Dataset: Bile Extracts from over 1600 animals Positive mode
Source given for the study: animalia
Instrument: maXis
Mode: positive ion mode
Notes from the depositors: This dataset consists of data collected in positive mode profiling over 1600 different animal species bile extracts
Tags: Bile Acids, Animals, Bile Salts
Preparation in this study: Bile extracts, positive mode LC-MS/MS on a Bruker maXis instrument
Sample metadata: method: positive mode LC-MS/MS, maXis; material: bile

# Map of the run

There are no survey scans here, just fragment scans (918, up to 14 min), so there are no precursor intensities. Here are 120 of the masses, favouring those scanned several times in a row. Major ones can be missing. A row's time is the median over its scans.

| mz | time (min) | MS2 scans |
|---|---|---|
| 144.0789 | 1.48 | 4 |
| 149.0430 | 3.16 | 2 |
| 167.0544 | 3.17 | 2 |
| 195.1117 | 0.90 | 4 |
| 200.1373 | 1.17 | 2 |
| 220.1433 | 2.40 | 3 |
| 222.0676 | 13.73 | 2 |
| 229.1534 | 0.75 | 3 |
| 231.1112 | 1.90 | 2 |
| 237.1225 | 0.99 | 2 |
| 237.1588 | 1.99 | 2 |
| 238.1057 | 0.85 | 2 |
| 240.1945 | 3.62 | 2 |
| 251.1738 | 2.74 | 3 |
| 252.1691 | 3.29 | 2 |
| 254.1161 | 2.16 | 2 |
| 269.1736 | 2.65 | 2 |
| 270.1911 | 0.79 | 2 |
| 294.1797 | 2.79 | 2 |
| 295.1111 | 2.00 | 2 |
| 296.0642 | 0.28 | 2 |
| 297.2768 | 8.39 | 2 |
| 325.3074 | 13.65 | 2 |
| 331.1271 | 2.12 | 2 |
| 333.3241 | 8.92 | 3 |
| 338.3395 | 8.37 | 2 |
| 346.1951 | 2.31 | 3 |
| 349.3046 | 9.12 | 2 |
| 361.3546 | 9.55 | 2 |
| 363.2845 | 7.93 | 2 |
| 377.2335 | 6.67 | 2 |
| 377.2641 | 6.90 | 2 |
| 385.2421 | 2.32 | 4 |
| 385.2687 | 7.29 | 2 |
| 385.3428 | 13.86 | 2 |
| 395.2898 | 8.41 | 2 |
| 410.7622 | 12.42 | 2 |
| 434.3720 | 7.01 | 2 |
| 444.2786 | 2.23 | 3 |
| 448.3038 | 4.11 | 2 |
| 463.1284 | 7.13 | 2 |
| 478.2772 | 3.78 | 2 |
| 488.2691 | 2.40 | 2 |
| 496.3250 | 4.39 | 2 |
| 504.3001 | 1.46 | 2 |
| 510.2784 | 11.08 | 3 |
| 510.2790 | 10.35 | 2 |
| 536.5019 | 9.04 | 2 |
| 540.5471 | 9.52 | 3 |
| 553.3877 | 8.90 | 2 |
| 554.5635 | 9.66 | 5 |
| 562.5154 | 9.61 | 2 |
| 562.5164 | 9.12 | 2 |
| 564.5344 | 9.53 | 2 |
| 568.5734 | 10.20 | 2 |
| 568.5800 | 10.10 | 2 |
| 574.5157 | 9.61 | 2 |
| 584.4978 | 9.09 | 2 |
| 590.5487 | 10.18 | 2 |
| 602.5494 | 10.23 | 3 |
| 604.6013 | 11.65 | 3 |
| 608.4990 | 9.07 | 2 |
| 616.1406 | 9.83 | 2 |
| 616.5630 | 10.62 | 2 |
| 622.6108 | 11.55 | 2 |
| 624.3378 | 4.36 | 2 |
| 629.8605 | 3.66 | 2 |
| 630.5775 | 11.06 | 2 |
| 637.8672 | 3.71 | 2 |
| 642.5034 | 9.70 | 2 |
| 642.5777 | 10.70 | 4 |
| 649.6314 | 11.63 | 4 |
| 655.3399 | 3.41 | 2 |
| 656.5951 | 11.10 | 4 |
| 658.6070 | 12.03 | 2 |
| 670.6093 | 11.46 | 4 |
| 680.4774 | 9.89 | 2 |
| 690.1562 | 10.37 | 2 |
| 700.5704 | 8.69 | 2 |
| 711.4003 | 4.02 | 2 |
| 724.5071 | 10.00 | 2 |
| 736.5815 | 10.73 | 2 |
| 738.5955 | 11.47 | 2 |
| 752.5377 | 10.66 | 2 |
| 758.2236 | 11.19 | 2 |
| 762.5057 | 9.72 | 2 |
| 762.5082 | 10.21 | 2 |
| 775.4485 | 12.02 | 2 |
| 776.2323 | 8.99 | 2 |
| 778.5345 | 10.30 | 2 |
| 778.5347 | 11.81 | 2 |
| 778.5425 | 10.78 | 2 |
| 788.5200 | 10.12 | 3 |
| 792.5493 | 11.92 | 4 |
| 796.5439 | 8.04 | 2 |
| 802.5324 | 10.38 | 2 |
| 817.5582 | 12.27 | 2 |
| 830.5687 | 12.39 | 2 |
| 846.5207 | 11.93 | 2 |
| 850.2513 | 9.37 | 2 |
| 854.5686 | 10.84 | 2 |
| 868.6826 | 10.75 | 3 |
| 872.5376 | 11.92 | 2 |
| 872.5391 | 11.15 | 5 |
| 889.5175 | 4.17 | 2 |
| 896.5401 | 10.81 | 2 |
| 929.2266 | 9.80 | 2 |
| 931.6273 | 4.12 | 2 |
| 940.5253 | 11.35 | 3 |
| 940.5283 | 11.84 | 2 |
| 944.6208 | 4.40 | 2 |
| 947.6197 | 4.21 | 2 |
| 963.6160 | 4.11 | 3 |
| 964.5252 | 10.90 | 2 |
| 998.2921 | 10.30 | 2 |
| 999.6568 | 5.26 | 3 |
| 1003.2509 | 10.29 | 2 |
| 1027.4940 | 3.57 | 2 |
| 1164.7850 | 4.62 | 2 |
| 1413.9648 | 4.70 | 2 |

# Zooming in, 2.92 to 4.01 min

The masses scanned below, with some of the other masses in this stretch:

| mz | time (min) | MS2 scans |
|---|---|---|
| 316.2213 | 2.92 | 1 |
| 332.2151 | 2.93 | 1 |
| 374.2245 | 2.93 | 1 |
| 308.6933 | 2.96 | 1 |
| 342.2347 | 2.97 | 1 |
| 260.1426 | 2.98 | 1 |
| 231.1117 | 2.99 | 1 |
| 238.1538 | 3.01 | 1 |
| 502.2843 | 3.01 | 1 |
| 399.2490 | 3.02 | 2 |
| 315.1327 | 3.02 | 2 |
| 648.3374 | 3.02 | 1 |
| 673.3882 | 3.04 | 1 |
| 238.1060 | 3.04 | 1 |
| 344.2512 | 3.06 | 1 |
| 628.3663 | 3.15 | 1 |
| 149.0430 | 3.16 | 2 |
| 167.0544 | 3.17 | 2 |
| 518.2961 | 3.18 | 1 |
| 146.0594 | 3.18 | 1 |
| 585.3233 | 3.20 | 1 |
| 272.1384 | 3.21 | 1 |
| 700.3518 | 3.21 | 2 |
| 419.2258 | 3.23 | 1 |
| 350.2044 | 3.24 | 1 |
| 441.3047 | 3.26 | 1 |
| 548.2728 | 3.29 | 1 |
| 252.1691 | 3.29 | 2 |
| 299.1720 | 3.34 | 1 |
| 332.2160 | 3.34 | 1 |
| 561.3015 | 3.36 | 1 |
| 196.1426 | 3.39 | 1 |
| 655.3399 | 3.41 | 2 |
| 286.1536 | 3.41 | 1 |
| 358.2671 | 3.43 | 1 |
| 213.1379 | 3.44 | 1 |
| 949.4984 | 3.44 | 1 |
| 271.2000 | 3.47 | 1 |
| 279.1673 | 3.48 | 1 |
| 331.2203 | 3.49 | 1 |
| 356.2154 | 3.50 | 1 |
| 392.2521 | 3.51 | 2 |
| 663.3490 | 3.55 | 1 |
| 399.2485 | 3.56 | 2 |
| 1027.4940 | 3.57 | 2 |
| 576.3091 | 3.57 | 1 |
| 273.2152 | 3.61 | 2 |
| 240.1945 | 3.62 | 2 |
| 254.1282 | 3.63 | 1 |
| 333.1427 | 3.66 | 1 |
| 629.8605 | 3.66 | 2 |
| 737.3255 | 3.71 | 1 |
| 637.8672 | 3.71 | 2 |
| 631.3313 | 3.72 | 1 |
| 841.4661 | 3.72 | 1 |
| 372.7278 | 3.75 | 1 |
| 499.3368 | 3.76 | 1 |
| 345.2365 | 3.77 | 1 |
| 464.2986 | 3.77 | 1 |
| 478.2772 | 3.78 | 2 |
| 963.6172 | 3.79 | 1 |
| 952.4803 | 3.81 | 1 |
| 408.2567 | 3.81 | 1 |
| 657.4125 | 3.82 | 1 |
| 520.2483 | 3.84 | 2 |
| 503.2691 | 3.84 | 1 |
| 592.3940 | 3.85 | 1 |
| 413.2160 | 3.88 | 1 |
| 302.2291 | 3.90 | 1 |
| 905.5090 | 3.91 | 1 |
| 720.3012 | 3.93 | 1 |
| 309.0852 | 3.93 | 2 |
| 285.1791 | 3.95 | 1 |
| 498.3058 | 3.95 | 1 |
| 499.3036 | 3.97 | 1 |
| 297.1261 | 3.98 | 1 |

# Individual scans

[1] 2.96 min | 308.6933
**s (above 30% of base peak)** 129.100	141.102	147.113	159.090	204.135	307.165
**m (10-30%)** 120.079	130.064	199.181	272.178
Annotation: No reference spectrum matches. Formula: undetermined.

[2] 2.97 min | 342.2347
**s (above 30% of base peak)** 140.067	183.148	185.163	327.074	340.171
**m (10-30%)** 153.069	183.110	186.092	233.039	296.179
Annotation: Best ion formula, uncertain: C17H32N3O4+. A better scan would help confirm this.

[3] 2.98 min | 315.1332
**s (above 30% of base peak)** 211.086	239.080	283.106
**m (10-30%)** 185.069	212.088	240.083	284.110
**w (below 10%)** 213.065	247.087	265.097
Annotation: Assigned ions: 239.080 C14H11N2O2+, 211.086 C13H11N2O+. Likely formula C17H18N2O4 ([M+H]+, ion C17H19N2O4+). Likely class: Harmala alkaloids.
Ranked candidates for C17H18N2O4 [M+H]+: COC(CC(=O)c1nccc2c1[nH]c1ccccc12)C(O)CO (in silico) 0.13; other 0.87

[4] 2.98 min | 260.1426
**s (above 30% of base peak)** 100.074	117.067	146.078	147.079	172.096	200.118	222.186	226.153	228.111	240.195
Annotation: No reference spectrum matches. Formula: undetermined. Losses from the precursor: H2S to 226.153.

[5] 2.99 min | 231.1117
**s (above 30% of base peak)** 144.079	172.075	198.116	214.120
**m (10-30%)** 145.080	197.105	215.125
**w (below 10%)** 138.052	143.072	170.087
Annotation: Assigned ions: 172.075 C11H10NO+, 144.079 C10H10N+. Likely formula C13H14N2O2 ([M+H]+, ion C13H15N2O2+).

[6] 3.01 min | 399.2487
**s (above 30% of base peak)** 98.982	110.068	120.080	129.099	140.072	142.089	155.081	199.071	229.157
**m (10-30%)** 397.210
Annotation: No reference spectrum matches. Formula: undetermined. Low-mass fragments fit 120.080 C8H10N+.

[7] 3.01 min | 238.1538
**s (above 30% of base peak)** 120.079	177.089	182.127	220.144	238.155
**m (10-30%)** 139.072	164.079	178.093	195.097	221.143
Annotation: Peaks explained: 220.144 C12H18N3O+, 182.127 C9H16N3O+, 177.089 C11H13O2+, 120.079 C8H10N+. Likely formula C12H19N3O2 ([M+H]+, ion C12H20N3O2+).

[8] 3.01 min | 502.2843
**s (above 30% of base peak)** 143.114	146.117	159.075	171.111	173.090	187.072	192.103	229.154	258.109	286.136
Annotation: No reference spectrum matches. Formula: undetermined. Low-mass fragments fit 173.090 C7H13N2O3+, 159.075 C6H11N2O3+, 146.117 C7H16NO2+.

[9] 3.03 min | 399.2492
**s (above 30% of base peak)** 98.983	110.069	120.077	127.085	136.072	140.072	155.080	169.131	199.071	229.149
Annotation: [M+H]+ of C18H39O7P; best candidate, uncertain: Tri(butoxyethyl)phosphate, CCCCOCCOP(=O)(OCCOCCCC)OCCOCCCC. Some main peaks are unassigned, so the spectrum may be mixed.

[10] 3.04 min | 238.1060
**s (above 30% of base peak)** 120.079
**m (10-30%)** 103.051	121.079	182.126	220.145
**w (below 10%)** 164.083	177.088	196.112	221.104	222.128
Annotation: Assigned ions: 177.088 C11H13O2+, 120.079 C8H10N+. Likely formula C12H15NO4 ([M+H]+, ion C12H16NO4+).
Ranked candidates for C12H15NO4 [M+H]+: N-lactoyl-phenylalanine, CC(O)C(=O)NC(Cc1ccccc1)C(=O)O 0.23; other 0.77

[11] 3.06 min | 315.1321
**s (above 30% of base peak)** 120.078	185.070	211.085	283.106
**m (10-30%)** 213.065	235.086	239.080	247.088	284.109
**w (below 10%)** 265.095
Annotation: Likely formula C17H18N2O4 ([M+H]+, ion C17H19N2O4+). Likely class: Harmala alkaloids.
Ranked candidates for C17H18N2O4 [M+H]+: COC(CC(=O)c1nccc2c1[nH]c1ccccc12)C(O)CO (in silico) 0.13; other 0.87

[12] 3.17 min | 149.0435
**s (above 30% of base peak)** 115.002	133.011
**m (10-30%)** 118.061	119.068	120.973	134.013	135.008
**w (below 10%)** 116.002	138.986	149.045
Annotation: Best ion formula, uncertain: C5H9O5+. This ion alone may not settle the call.

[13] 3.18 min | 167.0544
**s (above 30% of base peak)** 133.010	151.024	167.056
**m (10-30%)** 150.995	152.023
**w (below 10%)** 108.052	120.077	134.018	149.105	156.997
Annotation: Best ion formula, uncertain: C5H11O6+. A better scan would help confirm this.

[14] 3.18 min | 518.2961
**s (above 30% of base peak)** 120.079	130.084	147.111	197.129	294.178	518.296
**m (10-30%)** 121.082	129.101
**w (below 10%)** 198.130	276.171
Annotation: Fragments: 147.111 C6H15N2O2+, 120.079 C8H10N+. Best ion formula, uncertain: C26H40N5O6+.

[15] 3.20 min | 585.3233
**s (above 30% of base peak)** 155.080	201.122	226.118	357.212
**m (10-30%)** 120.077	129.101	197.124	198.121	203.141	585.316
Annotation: Assigned ions: 226.118 C10H16N3O3+, 201.122 C9H17N2O3+, 155.080 C7H11N2O2+. Likely formula C26H44N6O9 ([M+H]+, ion C26H45N6O9+). Likely class: Polypeptides.

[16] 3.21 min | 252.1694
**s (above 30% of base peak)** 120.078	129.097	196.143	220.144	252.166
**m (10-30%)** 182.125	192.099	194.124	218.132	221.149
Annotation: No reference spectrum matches. Formula: undetermined. Losses from the precursor: CH4O to 220.144.

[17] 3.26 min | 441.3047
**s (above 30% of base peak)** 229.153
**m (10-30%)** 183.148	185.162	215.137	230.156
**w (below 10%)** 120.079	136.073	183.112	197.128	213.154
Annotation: Peaks explained: 229.153 C11H21N2O3+, 215.137 C10H19N2O3+, 183.148 C10H19N2O+. Likely formula C22H40N4O5 ([M+H]+, ion C22H41N4O5+).
Ranked candidates for C22H40N4O5 [M+H]+: CCC(C)C(N)C(=O)NC(C(=O)N1CCCC1C(=O)NC(C(=O)O)C(C)CC)C(C)C (in silico) 0.06; CCC(C)C(N)C(=O)NC(C(=O)N1CCCC1C(=O)NC(CC(C)C)C(=O)O)C(C)C (in silico) 0.03; CCC(C)C(NC(=O)C1CCCN1C(=O)C(NC(=O)C(N)CC(C)C)C(C)C)C(=O)O (in silico) 0.03; other 0.88

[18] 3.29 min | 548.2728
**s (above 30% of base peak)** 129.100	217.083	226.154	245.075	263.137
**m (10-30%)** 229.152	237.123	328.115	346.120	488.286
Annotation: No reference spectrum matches. Formula candidates: C31H38N3O6+, score 0.09.

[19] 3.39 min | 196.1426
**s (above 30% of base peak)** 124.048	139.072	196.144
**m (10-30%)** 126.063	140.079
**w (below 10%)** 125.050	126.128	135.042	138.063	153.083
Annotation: Likely formula C10H17N3O ([M+H]+, ion C10H18N3O+). A better scan would help confirm this.

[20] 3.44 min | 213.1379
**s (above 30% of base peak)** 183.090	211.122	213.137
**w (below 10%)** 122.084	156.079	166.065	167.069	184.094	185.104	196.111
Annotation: Likely formula C14H16N2 ([M+H]+, ion C14H17N2+).

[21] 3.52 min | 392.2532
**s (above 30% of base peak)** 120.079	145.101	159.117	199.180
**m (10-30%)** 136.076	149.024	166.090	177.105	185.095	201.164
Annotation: Best ion formula, uncertain: C21H34N3O4+. A better scan would help confirm this.
Ranked candidates for C21H33N3O4 [M+H]+: Phe-Leu-Leu, CC(C)CC(NC(=O)C(CC(C)C)NC(=O)C(N)Cc1ccccc1)C(=O)O 0.15; Leu-Leu-Phe, CC(C)CC(N)C(=O)NC(CC(C)C)C(=O)NC(Cc1ccccc1)C(=O)O 0.07; Leu-Phe-Leu, CC(C)CC(N)C(=O)NC(Cc1ccccc1)C(=O)NC(CC(C)C)C(=O)O 0.06; Phe-Leu-Ile, CCC(C)C(NC(=O)C(CC(C)C)NC(=O)C(N)Cc1ccccc1)C(=O)O 0.03; other 0.69

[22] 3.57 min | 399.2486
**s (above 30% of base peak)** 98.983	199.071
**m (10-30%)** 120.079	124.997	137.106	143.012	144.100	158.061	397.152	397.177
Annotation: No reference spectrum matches. Formula: undetermined. Low-mass fragments fit 137.106 C8H13N2+.

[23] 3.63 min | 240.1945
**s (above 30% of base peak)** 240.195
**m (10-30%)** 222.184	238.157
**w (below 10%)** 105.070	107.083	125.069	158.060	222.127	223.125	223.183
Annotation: Assigned ions: 222.184 C14H24NO+, 105.070 C8H9+. Ion formula C14H26NO2+; adduct and structure open.

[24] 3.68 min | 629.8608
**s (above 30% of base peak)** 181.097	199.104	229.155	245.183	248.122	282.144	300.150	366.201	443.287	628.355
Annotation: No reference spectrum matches. Formula: undetermined.

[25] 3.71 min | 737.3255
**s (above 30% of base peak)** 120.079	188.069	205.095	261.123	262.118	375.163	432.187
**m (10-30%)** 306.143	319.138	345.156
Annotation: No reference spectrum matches. Formula: undetermined.

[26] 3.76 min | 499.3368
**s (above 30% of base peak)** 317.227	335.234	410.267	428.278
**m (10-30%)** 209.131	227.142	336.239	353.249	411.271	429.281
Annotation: Likely formula C26H43NO7 ([M+NH4]+, ion C26H47N2O7+). Likely class: Steroids and steroid derivatives.

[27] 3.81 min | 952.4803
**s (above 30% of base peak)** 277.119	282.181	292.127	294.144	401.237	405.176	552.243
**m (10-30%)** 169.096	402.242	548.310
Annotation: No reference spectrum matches. Formula: undetermined.

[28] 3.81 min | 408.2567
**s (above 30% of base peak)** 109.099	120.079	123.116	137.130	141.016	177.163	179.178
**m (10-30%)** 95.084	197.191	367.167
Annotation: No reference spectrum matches. Formula: undetermined. Low-mass fragments fit 123.116 C9H15+.

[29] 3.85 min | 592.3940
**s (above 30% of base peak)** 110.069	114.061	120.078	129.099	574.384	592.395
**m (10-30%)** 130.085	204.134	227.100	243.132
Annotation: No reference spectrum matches. Formula: undetermined. Losses from the precursor: H2O to 574.384. Low-mass fragments fit 130.085 C6H12NO2+.

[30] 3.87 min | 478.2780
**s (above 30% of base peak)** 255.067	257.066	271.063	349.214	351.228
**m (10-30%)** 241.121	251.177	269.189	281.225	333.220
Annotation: Best ion formula, uncertain: C26H40NO7+.

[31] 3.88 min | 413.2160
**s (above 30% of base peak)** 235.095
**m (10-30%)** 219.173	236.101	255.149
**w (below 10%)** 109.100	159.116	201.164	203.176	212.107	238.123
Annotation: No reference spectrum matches. Formula: undetermined. Low-mass fragments fit 159.116 C12H15+, 109.100 C8H13+.

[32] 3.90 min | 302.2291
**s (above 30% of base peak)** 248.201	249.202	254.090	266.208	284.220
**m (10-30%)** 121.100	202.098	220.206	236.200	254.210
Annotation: Best ion formula, uncertain: C16H32NO4+. The call may need more than this one scan. Some main peaks are unassigned, so the spectrum may be mixed.

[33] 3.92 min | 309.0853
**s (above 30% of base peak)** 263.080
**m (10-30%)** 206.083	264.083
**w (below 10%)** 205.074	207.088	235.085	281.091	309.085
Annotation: Peaks explained: 281.091 C16H13N2O3+, 263.080 C16H11N2O2+, 235.085 C15H11N2O+. Likely Flazin, O=C(O)c1cc2c([nH]c3ccccc32)c(-c2ccc(CO)o2)n1 (C17H12N2O4, [M+H]+). Likely class: Harmala alkaloids.
Ranked candidates for C17H12N2O4 [M+H]+: Flazin, O=C(O)c1cc2c([nH]c3ccccc32)c(-c2ccc(CO)o2)n1 0.81; other 0.19

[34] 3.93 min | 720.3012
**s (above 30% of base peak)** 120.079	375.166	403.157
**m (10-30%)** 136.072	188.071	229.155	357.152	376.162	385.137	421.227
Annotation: C35H40F2N9O6+ fits the precursor's mass; [M+H]+ of C35H39F2N9O6. Structure not assigned.

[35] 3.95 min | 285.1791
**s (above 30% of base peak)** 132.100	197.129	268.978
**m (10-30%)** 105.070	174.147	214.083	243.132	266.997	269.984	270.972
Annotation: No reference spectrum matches. Formula: undetermined. Losses from the precursor: C3H6 to 243.132.

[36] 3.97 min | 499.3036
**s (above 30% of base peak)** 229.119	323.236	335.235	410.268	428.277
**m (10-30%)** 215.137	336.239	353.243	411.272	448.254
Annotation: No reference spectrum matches. Formula: undetermined. Losses from the precursor: C6H10O4 to 353.243.

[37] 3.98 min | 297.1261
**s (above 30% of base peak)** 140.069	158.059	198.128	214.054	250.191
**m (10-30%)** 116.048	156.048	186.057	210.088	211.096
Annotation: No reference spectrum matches. Formula: undetermined. Low-mass fragments fit 116.048 C8H6N+.

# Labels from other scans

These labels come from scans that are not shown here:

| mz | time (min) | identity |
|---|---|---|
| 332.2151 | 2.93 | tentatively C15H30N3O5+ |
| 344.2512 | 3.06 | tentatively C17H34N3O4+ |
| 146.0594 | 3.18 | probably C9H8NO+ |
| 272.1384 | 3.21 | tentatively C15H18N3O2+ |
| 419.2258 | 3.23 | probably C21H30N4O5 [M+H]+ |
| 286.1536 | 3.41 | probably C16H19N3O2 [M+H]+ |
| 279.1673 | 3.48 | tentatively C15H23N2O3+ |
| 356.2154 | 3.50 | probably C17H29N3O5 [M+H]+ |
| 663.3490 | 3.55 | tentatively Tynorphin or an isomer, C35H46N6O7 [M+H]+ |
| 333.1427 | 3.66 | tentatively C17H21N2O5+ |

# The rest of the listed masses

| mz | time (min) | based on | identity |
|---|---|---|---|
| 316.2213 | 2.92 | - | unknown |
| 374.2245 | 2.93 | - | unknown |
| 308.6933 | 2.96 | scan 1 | unknown |
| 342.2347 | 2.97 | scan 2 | tentatively C17H32N3O4+ |
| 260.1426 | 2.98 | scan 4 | unknown |
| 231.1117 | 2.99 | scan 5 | probably C13H14N2O2 [M+H]+ |
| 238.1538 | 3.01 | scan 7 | probably C12H19N3O2 [M+H]+ |
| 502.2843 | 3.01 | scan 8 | unknown |
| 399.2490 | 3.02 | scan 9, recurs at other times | tentatively Tri(butoxyethyl)phosphate, C18H39O7P [M+H]+ (the spectrum may be mixed), usually a lab contaminant (perhaps background, or a peak's tail) |
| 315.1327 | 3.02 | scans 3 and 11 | probably C17H18N2O4 [M+H]+ |
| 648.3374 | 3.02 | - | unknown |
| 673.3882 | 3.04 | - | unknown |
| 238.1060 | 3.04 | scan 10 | probably C12H15NO4 [M+H]+ |
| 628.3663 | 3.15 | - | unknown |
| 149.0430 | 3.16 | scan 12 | tentatively C5H9O5+ |
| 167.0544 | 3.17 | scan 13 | tentatively C5H11O6+ |
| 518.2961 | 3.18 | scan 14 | tentatively C26H40N5O6+ |
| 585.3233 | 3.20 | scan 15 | probably C26H44N6O9 [M+H]+ |
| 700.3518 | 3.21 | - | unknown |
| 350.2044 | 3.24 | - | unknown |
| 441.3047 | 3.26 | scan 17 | probably C22H40N4O5 [M+H]+ |
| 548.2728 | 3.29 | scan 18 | unknown |
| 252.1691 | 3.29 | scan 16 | unknown |
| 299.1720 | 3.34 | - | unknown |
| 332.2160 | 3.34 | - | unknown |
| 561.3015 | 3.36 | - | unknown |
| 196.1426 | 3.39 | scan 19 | probably C10H17N3O [M+H]+ |
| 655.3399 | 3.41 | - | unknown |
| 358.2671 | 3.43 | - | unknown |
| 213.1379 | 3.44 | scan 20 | probably C14H16N2 [M+H]+ |
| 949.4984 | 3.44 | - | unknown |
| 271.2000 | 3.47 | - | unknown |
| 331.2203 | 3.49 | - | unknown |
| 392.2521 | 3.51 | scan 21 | tentatively C21H34N3O4+ |
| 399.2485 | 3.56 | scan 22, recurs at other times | unknown (perhaps background, or a peak's tail) |
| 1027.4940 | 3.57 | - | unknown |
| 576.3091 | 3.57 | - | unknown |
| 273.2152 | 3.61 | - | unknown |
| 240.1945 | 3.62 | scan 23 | probably C14H26NO2+ |
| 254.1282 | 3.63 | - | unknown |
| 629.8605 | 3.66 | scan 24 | unknown |
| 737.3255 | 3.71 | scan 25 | unknown |
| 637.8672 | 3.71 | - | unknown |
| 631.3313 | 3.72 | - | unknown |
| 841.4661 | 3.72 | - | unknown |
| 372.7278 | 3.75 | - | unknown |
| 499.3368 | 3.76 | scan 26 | probably C26H43NO7 [M+NH4]+ |
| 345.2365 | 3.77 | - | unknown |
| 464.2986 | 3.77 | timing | probably [M+H-H2O]+ of the molecule that gives 499.3368 (C26H43NO7) |
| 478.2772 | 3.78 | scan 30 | tentatively C26H40NO7+ |
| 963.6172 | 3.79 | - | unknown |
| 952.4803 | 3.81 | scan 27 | unknown |
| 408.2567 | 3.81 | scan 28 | unknown |
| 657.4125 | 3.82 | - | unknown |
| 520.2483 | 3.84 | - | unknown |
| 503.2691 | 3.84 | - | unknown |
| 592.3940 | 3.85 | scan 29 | unknown |
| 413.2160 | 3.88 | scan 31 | unknown |
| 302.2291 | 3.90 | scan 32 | tentatively C16H32NO4+ (the spectrum may be mixed) |
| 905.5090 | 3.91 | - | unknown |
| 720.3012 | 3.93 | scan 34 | probably C35H39F2N9O6 [M+H]+ |
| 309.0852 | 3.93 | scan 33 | likely Flazin, C17H12N2O4 [M+H]+ |
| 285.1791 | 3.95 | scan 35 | unknown |
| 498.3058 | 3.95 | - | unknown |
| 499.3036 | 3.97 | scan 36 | unknown |
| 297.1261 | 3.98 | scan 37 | unknown |

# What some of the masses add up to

- At 3.76 min, 2 masses probably come from one molecule, C26H43NO7: 499.3368 [M+NH4]+ and 464.2986 [M+H-H2O]+.